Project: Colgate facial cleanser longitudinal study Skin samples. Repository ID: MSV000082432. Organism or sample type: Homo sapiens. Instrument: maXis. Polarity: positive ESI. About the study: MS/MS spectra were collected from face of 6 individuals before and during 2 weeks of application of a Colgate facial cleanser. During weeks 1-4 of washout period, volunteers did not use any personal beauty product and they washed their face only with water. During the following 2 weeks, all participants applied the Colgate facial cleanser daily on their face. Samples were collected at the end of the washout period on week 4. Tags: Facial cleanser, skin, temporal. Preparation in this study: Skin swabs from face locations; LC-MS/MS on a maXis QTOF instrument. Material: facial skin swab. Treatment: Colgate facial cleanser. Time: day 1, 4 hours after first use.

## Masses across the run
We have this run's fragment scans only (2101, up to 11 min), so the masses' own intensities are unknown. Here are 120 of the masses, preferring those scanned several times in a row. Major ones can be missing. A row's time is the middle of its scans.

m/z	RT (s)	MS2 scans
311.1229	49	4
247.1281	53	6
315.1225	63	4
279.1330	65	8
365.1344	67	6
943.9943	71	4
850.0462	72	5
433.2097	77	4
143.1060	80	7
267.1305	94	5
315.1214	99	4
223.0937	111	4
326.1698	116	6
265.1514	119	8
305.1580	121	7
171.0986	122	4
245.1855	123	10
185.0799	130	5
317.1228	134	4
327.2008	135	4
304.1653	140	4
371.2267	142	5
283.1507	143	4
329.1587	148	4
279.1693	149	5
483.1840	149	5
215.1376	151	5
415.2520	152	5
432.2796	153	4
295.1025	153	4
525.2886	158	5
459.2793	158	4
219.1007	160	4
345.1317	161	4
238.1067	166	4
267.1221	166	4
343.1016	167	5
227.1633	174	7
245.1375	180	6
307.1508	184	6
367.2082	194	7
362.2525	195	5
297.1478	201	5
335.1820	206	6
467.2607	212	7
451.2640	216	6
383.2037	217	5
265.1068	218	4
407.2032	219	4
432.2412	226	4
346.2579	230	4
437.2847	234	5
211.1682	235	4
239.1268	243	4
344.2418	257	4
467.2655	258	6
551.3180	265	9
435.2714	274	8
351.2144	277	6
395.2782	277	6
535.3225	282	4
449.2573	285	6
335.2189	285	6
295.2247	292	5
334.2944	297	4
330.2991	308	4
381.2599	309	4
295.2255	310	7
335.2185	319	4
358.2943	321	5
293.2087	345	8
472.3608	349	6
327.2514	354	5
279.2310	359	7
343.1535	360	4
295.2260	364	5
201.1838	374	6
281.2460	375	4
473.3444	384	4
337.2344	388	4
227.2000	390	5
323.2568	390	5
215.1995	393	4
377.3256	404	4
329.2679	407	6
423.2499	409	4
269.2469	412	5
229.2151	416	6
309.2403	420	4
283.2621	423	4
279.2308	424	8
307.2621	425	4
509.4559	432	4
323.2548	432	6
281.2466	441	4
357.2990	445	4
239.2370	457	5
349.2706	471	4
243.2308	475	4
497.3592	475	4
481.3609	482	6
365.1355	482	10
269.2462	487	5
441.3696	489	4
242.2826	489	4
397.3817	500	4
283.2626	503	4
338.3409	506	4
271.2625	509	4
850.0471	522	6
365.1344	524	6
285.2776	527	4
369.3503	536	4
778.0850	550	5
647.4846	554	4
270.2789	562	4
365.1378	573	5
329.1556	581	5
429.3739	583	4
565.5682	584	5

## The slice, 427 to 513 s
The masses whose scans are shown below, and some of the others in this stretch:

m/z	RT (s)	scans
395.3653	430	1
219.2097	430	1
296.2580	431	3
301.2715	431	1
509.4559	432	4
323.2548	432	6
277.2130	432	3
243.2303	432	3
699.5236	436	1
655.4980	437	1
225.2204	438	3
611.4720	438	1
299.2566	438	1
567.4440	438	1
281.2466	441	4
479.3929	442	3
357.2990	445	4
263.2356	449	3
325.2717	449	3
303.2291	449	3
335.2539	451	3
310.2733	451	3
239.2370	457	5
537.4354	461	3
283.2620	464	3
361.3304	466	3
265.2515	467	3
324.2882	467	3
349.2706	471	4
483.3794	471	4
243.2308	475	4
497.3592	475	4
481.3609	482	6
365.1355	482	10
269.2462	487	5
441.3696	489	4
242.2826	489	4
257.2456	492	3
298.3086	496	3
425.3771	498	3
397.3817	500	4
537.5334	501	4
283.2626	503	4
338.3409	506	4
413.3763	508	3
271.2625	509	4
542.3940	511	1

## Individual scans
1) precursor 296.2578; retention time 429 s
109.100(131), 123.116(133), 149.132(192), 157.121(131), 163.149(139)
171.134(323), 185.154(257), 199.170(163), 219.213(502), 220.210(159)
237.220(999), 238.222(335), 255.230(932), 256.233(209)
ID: Tentative composition C18H34NO2+. This scan alone may not settle the call. (p = 0.82).
Peaks:
- 109.100: C8H13+
- 123.116: C9H15+
- 149.132: C11H17+
- 157.121: C9H17O2+
- 185.154: C11H21O2+
- 237.220: C16H29O+
- 255.230: C16H31O2+

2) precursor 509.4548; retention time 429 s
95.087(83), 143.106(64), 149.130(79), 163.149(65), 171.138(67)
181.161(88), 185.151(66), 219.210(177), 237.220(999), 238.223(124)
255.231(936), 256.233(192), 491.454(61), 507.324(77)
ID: Ion formula C32H61O4+; adduct and structure open. (p = 1.00).
Peaks:
- 143.106: C8H15O2+
- 163.149: C12H19+
- 171.138: C10H19O2+
- 219.210: C16H27+
- 237.220: C16H29O+
- 255.231: C16H31O2+

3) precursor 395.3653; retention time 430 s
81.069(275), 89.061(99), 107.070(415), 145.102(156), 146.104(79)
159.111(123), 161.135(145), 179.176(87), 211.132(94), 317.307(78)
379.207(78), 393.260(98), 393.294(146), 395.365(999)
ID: Ion formula C29H47+; adduct and structure open. This scan alone may not settle the call.

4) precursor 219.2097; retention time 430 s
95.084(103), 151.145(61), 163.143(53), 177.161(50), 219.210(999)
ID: Ion formula C16H27+; adduct and structure open.

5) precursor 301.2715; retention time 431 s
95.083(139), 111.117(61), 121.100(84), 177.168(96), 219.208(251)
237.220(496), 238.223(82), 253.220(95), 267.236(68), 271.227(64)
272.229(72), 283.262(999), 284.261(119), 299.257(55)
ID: Tentative composition C18H37O3+. This scan alone may not settle the call. (p = 0.86).
Candidates for C18H36O3 [M+H]+, with the chance of each:
- 2-hydroxyoctadecanoate, CCCCCCCCCCCCCCCCC(O)C(=O)O (16%)
- 8-hydroxyoctadecanoic acid, CCCCCCCCCCC(O)CCCCCCC(=O)O (5%)
- ethyl 11-hydroxyhexadecanoate, CCCCCC(O)CCCCCCCCCC(=O)OCC (5%)
- methyl 15-methoxyhexadecanoate, COC(=O)CCCCCCCCCCCCCC(C)OC (4%)
- something else (70%)
Peaks:
- 111.117: C8H15+
- 121.100: C9H13+
- 219.208: C16H27+
- 237.220: C16H29O+
- 271.227: C16H31O3+
- 283.262: C18H35O2+

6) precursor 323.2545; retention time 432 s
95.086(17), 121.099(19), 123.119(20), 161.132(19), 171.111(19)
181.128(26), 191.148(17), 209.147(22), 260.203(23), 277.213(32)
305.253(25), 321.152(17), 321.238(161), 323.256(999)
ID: Ion formula C20H35O3+; adduct and structure open. This scan alone may not settle the call.

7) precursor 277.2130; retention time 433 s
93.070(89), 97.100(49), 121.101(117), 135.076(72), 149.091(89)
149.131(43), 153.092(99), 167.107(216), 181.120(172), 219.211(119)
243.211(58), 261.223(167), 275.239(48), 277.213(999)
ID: Tentative composition C16H30NaO2+. This scan alone may not settle the call.

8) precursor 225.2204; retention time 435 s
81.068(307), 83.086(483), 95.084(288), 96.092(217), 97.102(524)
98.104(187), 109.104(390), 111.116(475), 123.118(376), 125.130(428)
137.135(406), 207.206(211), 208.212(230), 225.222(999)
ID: By mass alone: 111.116 C8H15+, 97.102 C7H13+. No formula scored well. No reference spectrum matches.

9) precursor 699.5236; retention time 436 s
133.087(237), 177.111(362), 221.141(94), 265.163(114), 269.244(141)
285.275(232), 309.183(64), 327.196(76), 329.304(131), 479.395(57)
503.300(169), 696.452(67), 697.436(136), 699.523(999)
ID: Tentative composition C36H75O12+. (p = 0.71).
Candidates for C36H74O12 [M+H]+, with the chance of each:
- CCCCCCCCCCCCCCOCCOCCOCCOCCOCCOCCOCCOCCOCCOCCOCCO (19%)
- something else (81%)
Peaks:
- 177.111: C8H17O4+
- 265.163: C12H25O6+
- 269.244: C17H33O2+
- 285.275: C18H37O2+
- 309.183: C21H25O2+
- 327.196: C21H27O3+
- 329.304: C20H41O3+
- 479.395: C26H55O7+
- 503.300: C22H47O12+
- 699.523: precursor

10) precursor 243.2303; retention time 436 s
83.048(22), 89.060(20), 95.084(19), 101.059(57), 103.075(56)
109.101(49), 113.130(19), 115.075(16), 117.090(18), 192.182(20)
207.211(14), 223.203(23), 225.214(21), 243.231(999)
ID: Tentatively the lipid FA 14:0 methyl ester (C15H30O2, [M+H]+). (p = 0.64).
Peaks:
- 83.048: C5H7O+
- 95.084: C7H11+
- 101.059: C5H9O2+
- 103.075: C5H11O2+
- 109.101: C8H13+
- 115.075: C6H11O2+
- 117.090: C6H13O2+
- 207.211: C15H27+
- 243.231: precursor

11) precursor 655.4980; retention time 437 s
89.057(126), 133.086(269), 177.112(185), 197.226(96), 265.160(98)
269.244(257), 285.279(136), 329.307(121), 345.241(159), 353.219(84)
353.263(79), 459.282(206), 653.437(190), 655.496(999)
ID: C34H71O11+; most likely C34H70O11 as [M+H]+. No structure assigned.

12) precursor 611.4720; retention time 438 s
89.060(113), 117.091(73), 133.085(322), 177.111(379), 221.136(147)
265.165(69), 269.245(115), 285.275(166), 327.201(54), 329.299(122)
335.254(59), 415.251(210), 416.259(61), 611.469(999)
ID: [M+H]+ of C32H66O10; a weak lead is CCCCCCCCCCCCCCOCCOCCOCCOCCOCCOCCOCCOCCOCCO or something close to it. (p = 0.68).
Peaks:
- 89.060: C4H9O2+
- 117.091: C6H13O2+
- 133.085: C6H13O3+
- 177.111: C8H17O4+
- 221.136: C10H21O5+
- 265.165: C12H25O6+
- 269.245: C17H33O2+
- 285.275: C18H37O2+
- 327.201: C14H31O8+
- 335.254: C21H35O3+
- 415.251: C18H39O10+
- 611.469: precursor

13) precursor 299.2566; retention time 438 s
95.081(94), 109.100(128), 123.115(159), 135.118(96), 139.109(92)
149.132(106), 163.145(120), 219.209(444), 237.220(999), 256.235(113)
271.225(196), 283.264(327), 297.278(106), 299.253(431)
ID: Ion formula C18H35O3+; adduct and structure open. This scan alone may not settle the call. (p = 0.95).
Peaks:
- 109.100: C8H13+
- 123.115: C9H15+
- 149.132: C11H17+
- 219.209: C16H27+
- 237.220: C16H29O+
- 271.225: C16H31O3+
- 299.253: precursor

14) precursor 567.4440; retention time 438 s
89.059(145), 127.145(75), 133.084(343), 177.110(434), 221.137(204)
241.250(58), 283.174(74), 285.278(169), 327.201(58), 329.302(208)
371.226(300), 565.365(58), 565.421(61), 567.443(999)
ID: C30H63O9+; most likely C30H62O9 as [M+H]+. No structure assigned. (p = 0.94).
Candidates for C30H62O9 [M+H]+, with the chance of each:
- CCCCCCCCCCCCCCOCCOCCOCCOCCOCCOCCOCCOCCO (49%)
- something else (51%)
Peaks:
- 89.059: C4H9O2+
- 133.084: C6H13O3+
- 177.110: C8H17O4+
- 221.137: C10H21O5+
- 241.250: C16H33O+
- 283.174: C12H27O7+
- 285.278: C18H37O2+
- 327.201: C14H31O8+
- 329.302: C20H41O3+
- 371.226: C16H35O9+
- 567.443: precursor

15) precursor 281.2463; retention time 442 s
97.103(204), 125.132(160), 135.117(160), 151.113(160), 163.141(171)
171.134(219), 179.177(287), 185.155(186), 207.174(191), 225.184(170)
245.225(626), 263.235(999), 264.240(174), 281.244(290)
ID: Ion formula C18H33O2+; adduct and structure open. (p = 1.00).
Peaks:
- 125.132: C9H17+
- 135.117: C10H15+
- 179.177: C13H23+
- 207.174: C14H23O+
- 225.184: C14H25O2+
- 245.225: C18H29+
- 263.235: C18H31O+
- 281.244: precursor

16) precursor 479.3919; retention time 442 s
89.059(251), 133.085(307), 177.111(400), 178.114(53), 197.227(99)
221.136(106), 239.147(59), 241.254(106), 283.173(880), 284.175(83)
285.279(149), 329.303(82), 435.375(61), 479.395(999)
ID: C26H55O7+; most likely C26H54O7 as [M+H]+. No structure assigned. (p = 0.95).
Candidates for C26H54O7 [M+H]+, with the chance of each:
- 3,6,9,12,15,18-Hexaoxadotriacontan-1-ol, CCCCCCCCCCCCCCOCCOCCOCCOCCOCCOCCO (47%)
- something else (53%)
Peaks:
- 197.227: C14H29+
- 239.147: C10H23O6+
- 283.173: C12H27O7+
- 285.279: C18H37O2+
- 329.303: C20H41O3+
- 479.395: precursor

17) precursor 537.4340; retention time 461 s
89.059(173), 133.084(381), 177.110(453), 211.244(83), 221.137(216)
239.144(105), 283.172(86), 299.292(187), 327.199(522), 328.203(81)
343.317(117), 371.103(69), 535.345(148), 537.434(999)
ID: C29H61O8+; most likely C29H60O8 as [M+H]+. No structure assigned. (p = 0.94). Class: Organooxygen compounds.
Candidates for C29H60O8 [M+H]+, with the chance of each:
- CCCCCCCCCCCCCCCOCCOCCOCCOCCOCCOCCOCCO (29%)
- something else (71%)
Peaks:
- 283.172: C12H27O7+
- 299.292: C19H39O2+
- 327.199: C14H31O8+
- 343.317: C21H43O3+
- 537.434: precursor

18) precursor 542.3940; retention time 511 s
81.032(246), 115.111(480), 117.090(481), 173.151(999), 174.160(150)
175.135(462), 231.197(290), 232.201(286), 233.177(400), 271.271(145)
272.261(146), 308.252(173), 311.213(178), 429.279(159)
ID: By mass alone: 174.160 C8H20N3O+. Tentative formulas, best first: C32H52N3O4+, score 0.09. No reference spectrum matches.

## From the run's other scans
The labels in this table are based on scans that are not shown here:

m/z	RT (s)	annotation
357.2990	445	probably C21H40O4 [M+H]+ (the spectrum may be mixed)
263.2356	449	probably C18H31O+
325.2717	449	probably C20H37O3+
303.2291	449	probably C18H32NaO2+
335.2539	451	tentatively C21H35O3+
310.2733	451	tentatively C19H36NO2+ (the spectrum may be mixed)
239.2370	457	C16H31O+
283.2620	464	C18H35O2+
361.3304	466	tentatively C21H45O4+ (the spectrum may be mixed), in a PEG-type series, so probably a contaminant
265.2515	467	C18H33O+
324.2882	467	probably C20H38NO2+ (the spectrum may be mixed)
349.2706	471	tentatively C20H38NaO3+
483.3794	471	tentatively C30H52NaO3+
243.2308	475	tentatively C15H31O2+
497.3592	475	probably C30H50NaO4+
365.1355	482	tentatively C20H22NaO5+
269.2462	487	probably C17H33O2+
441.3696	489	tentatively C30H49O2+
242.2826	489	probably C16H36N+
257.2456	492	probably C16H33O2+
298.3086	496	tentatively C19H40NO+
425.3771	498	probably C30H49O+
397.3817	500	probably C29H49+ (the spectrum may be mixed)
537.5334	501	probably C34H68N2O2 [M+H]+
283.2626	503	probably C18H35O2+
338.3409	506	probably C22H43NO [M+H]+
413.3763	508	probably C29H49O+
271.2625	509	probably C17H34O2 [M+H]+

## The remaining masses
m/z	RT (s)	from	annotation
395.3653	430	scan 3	probably C29H47+
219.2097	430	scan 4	probably C16H27+
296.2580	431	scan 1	tentatively C18H34NO2+
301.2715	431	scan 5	tentatively C18H37O3+
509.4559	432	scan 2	C32H61O4+
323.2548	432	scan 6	probably C20H35O3+
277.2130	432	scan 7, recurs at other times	tentatively C16H30NaO2+ (perhaps background, or a peak's tail)
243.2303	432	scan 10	tentatively FA 14:0 methyl ester, C15H30O2 [M+H]+
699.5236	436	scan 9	tentatively C36H75O12+, in a PEG-type series, so probably a contaminant
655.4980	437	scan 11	probably C34H70O11 [M+H]+, in a PEG-type series, so probably a contaminant
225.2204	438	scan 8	unassigned
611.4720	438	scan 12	tentatively CCCCCCCCCCCCCCOCCOCCOCCOCCOCCOCCOCCOCCOCCO or an isomer, C32H66O10 [M+H]+, usually a lab contaminant
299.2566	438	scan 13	probably C18H35O3+
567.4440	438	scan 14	probably C30H62O9 [M+H]+, in a PEG-type series, so probably a contaminant
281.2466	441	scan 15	C18H33O2+
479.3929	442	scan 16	probably C26H54O7 [M+H]+, in a PEG-type series, so probably a contaminant
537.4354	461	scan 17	probably C29H60O8 [M+H]+, in a PEG-type series, so probably a contaminant
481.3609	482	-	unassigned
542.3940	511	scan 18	unassigned